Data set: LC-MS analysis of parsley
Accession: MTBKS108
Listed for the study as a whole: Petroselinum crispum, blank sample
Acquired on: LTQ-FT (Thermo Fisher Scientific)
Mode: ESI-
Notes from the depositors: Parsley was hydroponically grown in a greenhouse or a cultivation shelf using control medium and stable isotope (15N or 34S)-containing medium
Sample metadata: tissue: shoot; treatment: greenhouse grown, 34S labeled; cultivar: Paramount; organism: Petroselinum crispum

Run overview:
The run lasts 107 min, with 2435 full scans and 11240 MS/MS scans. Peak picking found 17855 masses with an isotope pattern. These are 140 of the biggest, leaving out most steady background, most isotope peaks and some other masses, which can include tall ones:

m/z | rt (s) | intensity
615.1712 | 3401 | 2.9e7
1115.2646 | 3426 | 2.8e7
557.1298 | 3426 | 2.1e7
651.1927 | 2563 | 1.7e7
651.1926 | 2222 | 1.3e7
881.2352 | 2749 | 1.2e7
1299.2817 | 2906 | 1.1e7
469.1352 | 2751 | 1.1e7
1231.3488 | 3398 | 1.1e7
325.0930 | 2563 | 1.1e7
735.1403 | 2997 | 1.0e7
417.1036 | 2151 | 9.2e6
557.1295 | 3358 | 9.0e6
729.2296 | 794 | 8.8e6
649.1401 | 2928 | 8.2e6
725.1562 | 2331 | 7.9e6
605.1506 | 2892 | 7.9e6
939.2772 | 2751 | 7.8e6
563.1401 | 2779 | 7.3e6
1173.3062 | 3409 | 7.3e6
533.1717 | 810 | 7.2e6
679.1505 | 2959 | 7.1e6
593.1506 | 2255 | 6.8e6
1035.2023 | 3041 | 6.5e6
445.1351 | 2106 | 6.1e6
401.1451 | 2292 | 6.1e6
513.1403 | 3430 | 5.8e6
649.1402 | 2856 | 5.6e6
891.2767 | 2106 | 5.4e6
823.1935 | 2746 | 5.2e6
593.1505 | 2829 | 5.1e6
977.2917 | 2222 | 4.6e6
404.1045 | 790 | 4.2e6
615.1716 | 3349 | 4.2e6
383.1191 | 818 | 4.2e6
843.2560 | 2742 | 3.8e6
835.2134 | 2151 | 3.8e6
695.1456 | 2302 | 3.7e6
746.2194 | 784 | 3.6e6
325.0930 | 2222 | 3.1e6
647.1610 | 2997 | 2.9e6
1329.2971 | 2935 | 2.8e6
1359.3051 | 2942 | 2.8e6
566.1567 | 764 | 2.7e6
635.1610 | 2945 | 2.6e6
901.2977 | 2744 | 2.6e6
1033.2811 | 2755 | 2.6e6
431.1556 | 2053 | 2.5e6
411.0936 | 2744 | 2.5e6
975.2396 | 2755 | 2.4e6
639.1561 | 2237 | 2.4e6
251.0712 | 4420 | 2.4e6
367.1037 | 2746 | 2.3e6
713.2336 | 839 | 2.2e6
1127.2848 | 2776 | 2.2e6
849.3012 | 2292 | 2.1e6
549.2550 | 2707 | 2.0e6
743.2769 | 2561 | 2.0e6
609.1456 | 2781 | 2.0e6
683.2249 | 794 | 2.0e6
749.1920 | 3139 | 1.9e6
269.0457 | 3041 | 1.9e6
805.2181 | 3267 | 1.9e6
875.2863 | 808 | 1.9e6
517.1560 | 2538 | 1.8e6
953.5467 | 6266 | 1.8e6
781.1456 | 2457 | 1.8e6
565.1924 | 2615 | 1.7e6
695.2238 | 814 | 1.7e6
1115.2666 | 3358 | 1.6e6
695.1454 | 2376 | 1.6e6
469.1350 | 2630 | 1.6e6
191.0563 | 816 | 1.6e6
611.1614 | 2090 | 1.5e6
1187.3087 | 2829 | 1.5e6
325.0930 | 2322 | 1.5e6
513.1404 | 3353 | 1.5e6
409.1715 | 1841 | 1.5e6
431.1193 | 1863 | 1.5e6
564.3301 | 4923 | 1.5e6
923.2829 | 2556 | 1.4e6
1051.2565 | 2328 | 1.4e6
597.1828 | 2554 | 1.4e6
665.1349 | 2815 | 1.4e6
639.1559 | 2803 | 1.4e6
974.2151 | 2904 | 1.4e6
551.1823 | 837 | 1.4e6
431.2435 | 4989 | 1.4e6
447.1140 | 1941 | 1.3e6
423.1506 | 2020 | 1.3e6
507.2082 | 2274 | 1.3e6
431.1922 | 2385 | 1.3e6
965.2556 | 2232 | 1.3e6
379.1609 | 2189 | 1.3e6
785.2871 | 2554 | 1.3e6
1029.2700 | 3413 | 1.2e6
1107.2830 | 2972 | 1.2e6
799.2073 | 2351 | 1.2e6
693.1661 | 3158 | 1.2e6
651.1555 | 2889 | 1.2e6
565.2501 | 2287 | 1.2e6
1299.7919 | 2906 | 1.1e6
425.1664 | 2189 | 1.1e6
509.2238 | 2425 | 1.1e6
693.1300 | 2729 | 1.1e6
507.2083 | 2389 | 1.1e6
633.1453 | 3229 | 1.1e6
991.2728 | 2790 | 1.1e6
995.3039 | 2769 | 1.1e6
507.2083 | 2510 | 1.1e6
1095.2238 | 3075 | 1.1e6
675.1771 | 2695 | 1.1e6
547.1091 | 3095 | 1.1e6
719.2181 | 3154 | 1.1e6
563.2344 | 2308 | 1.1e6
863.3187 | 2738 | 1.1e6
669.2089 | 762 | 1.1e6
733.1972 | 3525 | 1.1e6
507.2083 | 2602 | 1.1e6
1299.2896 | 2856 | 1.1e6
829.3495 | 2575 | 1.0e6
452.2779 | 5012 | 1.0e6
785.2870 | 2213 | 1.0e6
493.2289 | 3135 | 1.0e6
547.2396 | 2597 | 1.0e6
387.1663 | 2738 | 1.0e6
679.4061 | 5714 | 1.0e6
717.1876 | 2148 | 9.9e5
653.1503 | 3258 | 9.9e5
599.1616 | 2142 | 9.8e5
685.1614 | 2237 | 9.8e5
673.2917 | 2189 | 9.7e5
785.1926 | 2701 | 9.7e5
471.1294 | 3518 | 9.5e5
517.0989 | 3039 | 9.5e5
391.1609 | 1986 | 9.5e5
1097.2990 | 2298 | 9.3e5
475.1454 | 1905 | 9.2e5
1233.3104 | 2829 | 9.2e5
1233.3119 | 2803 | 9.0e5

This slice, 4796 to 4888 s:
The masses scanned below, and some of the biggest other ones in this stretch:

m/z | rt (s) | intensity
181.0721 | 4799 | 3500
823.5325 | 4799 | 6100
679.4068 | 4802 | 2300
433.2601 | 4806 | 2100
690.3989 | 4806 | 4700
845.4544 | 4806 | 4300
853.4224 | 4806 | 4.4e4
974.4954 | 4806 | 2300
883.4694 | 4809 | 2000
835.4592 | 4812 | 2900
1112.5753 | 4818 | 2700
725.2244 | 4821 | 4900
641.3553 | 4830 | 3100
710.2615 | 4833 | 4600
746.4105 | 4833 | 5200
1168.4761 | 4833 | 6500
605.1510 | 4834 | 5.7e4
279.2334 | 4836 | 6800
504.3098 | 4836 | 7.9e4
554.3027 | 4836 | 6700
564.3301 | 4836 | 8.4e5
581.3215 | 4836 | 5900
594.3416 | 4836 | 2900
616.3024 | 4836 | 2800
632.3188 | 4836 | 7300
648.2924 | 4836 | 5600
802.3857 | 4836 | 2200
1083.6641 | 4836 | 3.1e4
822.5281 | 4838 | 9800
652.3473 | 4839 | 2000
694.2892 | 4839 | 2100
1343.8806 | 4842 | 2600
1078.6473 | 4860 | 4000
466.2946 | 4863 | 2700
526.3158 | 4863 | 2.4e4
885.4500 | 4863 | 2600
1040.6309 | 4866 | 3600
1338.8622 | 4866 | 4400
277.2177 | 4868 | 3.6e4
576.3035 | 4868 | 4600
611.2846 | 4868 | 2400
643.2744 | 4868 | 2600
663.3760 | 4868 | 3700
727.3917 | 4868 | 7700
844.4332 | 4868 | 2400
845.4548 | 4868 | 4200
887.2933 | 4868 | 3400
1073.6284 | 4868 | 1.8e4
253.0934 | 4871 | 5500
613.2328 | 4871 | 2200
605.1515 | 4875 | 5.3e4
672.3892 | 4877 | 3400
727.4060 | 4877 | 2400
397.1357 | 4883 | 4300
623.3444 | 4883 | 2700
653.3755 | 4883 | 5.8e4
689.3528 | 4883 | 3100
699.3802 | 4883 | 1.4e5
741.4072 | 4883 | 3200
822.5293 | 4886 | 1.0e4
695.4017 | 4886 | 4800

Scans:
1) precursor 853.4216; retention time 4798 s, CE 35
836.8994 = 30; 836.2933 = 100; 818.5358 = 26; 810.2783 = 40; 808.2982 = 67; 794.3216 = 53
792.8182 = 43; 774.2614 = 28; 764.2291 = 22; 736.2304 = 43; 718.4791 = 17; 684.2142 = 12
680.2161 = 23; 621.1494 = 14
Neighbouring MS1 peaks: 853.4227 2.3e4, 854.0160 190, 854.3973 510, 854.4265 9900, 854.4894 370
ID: Best ion formula, uncertain: C43H65O17-. Some main peaks are unassigned, so the spectrum may be mixed.

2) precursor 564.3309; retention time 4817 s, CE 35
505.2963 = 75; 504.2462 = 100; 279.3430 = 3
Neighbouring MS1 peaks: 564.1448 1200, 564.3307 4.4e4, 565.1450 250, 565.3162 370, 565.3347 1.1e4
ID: Best ion formula, uncertain: C27H51NO9P-. This scan alone may not settle the call.

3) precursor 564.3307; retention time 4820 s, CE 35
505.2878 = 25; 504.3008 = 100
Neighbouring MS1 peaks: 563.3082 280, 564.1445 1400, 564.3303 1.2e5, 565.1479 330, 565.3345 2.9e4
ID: Best ion formula, uncertain: C27H51NO9P-. This scan alone may not settle the call. Some main peaks are unassigned, so the spectrum may be mixed.

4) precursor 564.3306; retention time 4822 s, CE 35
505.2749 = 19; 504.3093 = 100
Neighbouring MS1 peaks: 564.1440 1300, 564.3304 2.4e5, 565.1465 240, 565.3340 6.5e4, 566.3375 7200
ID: Best ion formula, uncertain: C27H51NO9P-. Estimated probability 0.90.
Assigned peaks:
  504.3093 C25H47NO7P- loss of C2H4O2

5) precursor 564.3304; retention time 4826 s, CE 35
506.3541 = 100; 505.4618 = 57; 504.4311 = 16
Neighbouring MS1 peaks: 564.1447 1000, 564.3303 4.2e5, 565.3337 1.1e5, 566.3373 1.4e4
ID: Best ion formula, uncertain: C27H51NO9P-. This scan alone may not settle the call. Some main peaks are unassigned, so the spectrum may be mixed.

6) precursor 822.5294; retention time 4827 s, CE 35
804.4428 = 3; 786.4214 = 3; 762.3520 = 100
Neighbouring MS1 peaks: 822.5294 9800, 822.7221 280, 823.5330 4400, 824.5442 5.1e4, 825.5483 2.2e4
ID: Best ion formula, uncertain: C45H77NO10P-. Some main peaks are unassigned, so the spectrum may be mixed.

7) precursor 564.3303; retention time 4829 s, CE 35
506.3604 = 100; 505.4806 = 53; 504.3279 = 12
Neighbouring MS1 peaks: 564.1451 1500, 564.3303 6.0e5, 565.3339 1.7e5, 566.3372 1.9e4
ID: Best ion formula, uncertain: C27H51NO9P-. This scan alone may not settle the call. Some main peaks are unassigned, so the spectrum may be mixed.

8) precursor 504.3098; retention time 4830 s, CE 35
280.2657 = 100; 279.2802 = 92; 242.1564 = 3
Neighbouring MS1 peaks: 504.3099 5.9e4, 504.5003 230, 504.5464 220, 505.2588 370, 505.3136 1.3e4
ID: Elutes with scan 4, which has this ion among its fragments, so it may be a piece formed before the scan. From this scan alone: Best ion formula, uncertain: C25H47NO7P-. This scan alone may not settle the call. Estimated probability 0.71.
Assigned peaks:
  280.2657 C18H34NO-
Structure candidates for C25H48NO7P [M-H]-, most likely first:
  CCCCCC=CCC=CCCCCCCCC(=O)OC(CO)COP(=O)(O)OCCN(C)C, p=0.11
  not listed, p=0.89

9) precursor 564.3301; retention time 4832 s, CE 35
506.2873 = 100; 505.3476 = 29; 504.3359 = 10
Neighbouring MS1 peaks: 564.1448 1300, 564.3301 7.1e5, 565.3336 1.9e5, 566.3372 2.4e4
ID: Best ion formula, uncertain: C27H51NO9P-. This scan alone may not settle the call. Estimated probability 0.88.
Assigned peaks:
  506.2873 C24H45NO8P- loss of C3H6O

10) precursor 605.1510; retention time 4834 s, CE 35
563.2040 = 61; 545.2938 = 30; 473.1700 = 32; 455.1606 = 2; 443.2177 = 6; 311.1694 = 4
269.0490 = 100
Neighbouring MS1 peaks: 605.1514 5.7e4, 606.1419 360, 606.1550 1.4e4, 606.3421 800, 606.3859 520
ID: Best ion formula, uncertain: C28H29O15-. This scan alone may not settle the call. Some main peaks are unassigned, so the spectrum may be mixed.

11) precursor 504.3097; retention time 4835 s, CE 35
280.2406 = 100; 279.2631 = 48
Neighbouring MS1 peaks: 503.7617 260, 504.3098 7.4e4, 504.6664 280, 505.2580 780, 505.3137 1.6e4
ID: This mass peaks at the same time as that of scan 4, which has this ion among its fragments, so it may be a piece formed before the scan. Without that clue: Best ion formula, uncertain: C25H47NO7P-. This scan alone may not settle the call. Estimated probability 0.71.
Structure candidates for C25H48NO7P [M-H]-, most likely first:
  CCCCCC=CCC=CCCCCCCCC(=O)OC(CO)COP(=O)(O)OCCN(C)C, p=0.11
  not listed, p=0.89

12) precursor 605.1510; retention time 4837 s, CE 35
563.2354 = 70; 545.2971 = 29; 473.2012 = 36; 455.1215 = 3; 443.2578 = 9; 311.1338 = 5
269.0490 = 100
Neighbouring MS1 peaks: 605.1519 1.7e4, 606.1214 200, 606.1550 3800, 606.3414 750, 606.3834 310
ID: Best ion formula, uncertain: C28H29O15-. This scan alone may not settle the call. Some main peaks are unassigned, so the spectrum may be mixed.

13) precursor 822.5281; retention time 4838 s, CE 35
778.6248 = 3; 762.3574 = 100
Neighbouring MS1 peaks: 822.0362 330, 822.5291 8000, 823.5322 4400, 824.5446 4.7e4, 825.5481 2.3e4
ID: Best ion formula, uncertain: C45H77NO10P-. Some main peaks are unassigned, so the spectrum may be mixed.

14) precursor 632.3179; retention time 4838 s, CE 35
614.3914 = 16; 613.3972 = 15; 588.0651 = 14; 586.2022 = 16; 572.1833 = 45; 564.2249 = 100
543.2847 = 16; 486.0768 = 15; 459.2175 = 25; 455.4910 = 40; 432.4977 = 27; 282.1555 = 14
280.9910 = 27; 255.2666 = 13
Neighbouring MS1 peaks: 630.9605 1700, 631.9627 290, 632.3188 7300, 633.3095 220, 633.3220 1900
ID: This mass peaks at the same time as that of scan 2, and the two masses fit one molecule, C26H50NO7P, as [M+HCOO]- there and [M+HCOO+HCOONa]- here. That would make the ion C28H52NNaO11P-.

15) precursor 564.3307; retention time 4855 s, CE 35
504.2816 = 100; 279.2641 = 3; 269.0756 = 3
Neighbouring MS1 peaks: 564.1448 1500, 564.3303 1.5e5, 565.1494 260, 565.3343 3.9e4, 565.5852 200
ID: Best ion formula, uncertain: C27H51NO9P-. This scan alone may not settle the call.

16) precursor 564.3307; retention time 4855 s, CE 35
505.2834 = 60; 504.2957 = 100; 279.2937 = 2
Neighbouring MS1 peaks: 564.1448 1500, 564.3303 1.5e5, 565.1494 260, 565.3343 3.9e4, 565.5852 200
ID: Best ion formula, uncertain: C27H51NO9P-. This scan alone may not settle the call. Some main peaks are unassigned, so the spectrum may be mixed.

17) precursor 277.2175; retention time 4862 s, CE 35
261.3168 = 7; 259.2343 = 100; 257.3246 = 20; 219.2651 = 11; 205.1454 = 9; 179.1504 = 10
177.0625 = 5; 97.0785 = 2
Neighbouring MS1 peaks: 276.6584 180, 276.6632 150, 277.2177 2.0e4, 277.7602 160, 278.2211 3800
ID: Best ion formula, uncertain: C18H29O2-. This scan alone may not settle the call. Some main peaks are unassigned, so the spectrum may be mixed.

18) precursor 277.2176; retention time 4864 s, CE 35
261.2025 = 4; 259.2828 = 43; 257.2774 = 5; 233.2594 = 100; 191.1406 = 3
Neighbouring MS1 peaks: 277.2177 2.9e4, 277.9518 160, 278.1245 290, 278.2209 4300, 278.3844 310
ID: Best ion formula, uncertain: C18H29O2-. This scan alone may not settle the call. Some main peaks are unassigned, so the spectrum may be mixed.

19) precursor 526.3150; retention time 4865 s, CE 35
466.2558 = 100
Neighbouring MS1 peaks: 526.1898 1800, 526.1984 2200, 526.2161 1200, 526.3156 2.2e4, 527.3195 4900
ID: Best ion formula, uncertain: C24H49NO9P-. Estimated probability 0.64.
Assigned peaks:
  466.2558 C21H41NO8P- loss of C3H8O

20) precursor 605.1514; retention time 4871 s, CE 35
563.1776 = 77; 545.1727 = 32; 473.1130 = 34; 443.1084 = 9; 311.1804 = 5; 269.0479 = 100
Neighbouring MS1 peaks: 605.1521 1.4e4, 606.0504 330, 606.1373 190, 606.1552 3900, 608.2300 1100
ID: Best ion formula, uncertain: C28H29O15-. This scan alone may not settle the call.

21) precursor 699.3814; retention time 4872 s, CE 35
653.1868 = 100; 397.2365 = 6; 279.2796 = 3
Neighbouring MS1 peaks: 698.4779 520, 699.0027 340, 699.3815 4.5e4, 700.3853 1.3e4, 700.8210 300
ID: Best ion formula, uncertain: C32H59O16-. This ion alone may not settle the call. Some main peaks are unassigned, so the spectrum may be mixed.

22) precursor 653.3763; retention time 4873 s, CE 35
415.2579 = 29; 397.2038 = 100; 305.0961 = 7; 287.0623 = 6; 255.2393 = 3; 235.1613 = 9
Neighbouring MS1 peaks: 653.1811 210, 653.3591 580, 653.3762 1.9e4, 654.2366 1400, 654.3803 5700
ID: Appears at about the same time as scan 21, and together they fit one molecule, C31H58O14, as [M+HCOO]- there and [M-H]- here. So this ion is probably C31H57O14-.

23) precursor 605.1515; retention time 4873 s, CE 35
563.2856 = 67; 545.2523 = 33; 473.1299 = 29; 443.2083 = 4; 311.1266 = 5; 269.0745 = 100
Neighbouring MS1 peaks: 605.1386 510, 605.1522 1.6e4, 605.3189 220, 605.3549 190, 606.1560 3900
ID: Best ion formula, uncertain: C28H29O15-. This scan alone may not settle the call. Some main peaks are unassigned, so the spectrum may be mixed.

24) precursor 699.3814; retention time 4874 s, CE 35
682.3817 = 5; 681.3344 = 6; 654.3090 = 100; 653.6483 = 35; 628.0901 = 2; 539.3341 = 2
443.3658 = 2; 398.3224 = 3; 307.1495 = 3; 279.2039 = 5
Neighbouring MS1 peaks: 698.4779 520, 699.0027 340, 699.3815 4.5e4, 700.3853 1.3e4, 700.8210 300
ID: Best ion formula, uncertain: C32H59O16-. This ion alone may not settle the call.

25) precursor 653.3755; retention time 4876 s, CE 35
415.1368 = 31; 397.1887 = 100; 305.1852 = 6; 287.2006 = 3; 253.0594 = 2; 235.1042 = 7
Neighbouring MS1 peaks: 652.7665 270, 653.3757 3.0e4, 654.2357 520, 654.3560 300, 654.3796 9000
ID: Elutes with scan 21, and together they fit one molecule, C31H58O14, as [M+HCOO]- there and [M-H]- here. The ion is then C31H57O14-.

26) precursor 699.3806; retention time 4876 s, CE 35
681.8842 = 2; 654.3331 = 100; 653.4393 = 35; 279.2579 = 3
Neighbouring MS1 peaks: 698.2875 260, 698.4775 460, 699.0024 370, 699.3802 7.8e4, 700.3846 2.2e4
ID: Best ion formula, uncertain: C32H59O16-. This ion alone may not settle the call. Some main peaks are unassigned, so the spectrum may be mixed.

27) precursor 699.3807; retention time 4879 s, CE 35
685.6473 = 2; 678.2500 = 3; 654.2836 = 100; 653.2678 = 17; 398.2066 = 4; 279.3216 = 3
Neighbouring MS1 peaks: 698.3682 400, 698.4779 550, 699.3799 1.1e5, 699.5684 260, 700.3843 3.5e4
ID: Best ion formula, uncertain: C32H59O16-. This ion alone may not settle the call. Some main peaks are unassigned, so the spectrum may be mixed.

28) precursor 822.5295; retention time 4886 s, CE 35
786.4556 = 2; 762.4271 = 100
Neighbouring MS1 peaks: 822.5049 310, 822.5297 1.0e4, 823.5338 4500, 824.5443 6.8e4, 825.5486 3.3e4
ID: Best ion formula, uncertain: C45H77NO10P-. Some main peaks are unassigned, so the spectrum may be mixed.

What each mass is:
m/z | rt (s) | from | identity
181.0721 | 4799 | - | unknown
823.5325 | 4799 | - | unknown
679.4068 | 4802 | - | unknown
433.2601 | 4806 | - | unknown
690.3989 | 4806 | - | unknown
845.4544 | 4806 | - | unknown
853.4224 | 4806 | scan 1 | tentatively C43H65O17- (the spectrum may be mixed)
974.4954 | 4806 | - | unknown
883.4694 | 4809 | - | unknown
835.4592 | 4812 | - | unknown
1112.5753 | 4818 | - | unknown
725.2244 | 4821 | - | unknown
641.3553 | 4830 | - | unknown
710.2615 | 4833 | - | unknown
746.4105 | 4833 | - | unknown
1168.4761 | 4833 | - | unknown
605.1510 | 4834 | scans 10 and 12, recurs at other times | tentatively C28H29O15- (the spectrum may be mixed) (perhaps background, or a peak's tail)
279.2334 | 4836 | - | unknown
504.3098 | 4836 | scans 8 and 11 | tentatively C25H47NO7P-
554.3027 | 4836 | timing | probably [M+Cl]- of the molecule that gives 564.3301 (tentatively C26H50NO7P)
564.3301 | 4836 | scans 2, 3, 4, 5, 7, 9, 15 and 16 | tentatively C27H51NO9P-, which with 554.3027, 581.3215 and 632.3188 fits [M+HCOO]- of C26H50NO7P
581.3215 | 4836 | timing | probably [M+NO3]- of the molecule that gives 564.3301 (tentatively C26H50NO7P)
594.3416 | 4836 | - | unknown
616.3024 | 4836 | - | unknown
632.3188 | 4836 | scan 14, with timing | probably [M+HCOO+HCOONa]- of the molecule that gives 564.3301 (tentatively C26H50NO7P)
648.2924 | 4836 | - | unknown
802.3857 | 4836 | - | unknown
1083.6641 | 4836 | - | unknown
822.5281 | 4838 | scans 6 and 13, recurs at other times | tentatively C45H77NO10P- (the spectrum may be mixed) (perhaps background, or a peak's tail)
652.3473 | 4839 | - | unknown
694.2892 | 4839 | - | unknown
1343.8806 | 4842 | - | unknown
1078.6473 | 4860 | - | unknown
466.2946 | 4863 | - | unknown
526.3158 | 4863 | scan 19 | tentatively C24H49NO9P-
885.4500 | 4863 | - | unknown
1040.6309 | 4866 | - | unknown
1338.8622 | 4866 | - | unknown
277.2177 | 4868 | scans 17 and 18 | tentatively C18H29O2- (the spectrum may be mixed)
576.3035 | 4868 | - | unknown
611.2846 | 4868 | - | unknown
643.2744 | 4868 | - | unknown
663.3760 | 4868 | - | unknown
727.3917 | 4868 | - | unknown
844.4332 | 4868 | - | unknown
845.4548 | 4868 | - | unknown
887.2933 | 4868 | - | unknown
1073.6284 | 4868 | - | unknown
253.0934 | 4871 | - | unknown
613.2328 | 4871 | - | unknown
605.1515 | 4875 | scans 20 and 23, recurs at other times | tentatively C28H29O15- (perhaps background, or a peak's tail)
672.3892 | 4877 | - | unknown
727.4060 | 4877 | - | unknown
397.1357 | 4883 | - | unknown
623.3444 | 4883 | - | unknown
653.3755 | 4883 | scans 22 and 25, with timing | probably [M-H]- of the molecule that gives 699.3802 (tentatively C31H58O14)
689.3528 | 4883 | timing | probably [M+Cl]- of the molecule that gives 699.3802 (tentatively C31H58O14)
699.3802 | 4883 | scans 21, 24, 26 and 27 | tentatively C32H59O16- (the spectrum may be mixed), which with 653.3755 and 689.3528 fits [M+HCOO]- of C31H58O14
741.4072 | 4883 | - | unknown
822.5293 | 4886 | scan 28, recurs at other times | tentatively C45H77NO10P- (the spectrum may be mixed) (perhaps background, or a peak's tail)
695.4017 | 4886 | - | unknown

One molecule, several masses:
- At 4836 s, 4 masses probably come from one molecule, C26H50NO7P: 564.3301 [M+HCOO]-, 554.3027 [M+Cl]-, 581.3215 [M+NO3]- and 632.3188 [M+HCOO+HCOONa]-.
- At 4883 s, 3 masses probably come from one molecule, C31H58O14: 699.3802 [M+HCOO]-, 653.3755 [M-H]- and 689.3528 [M+Cl]-.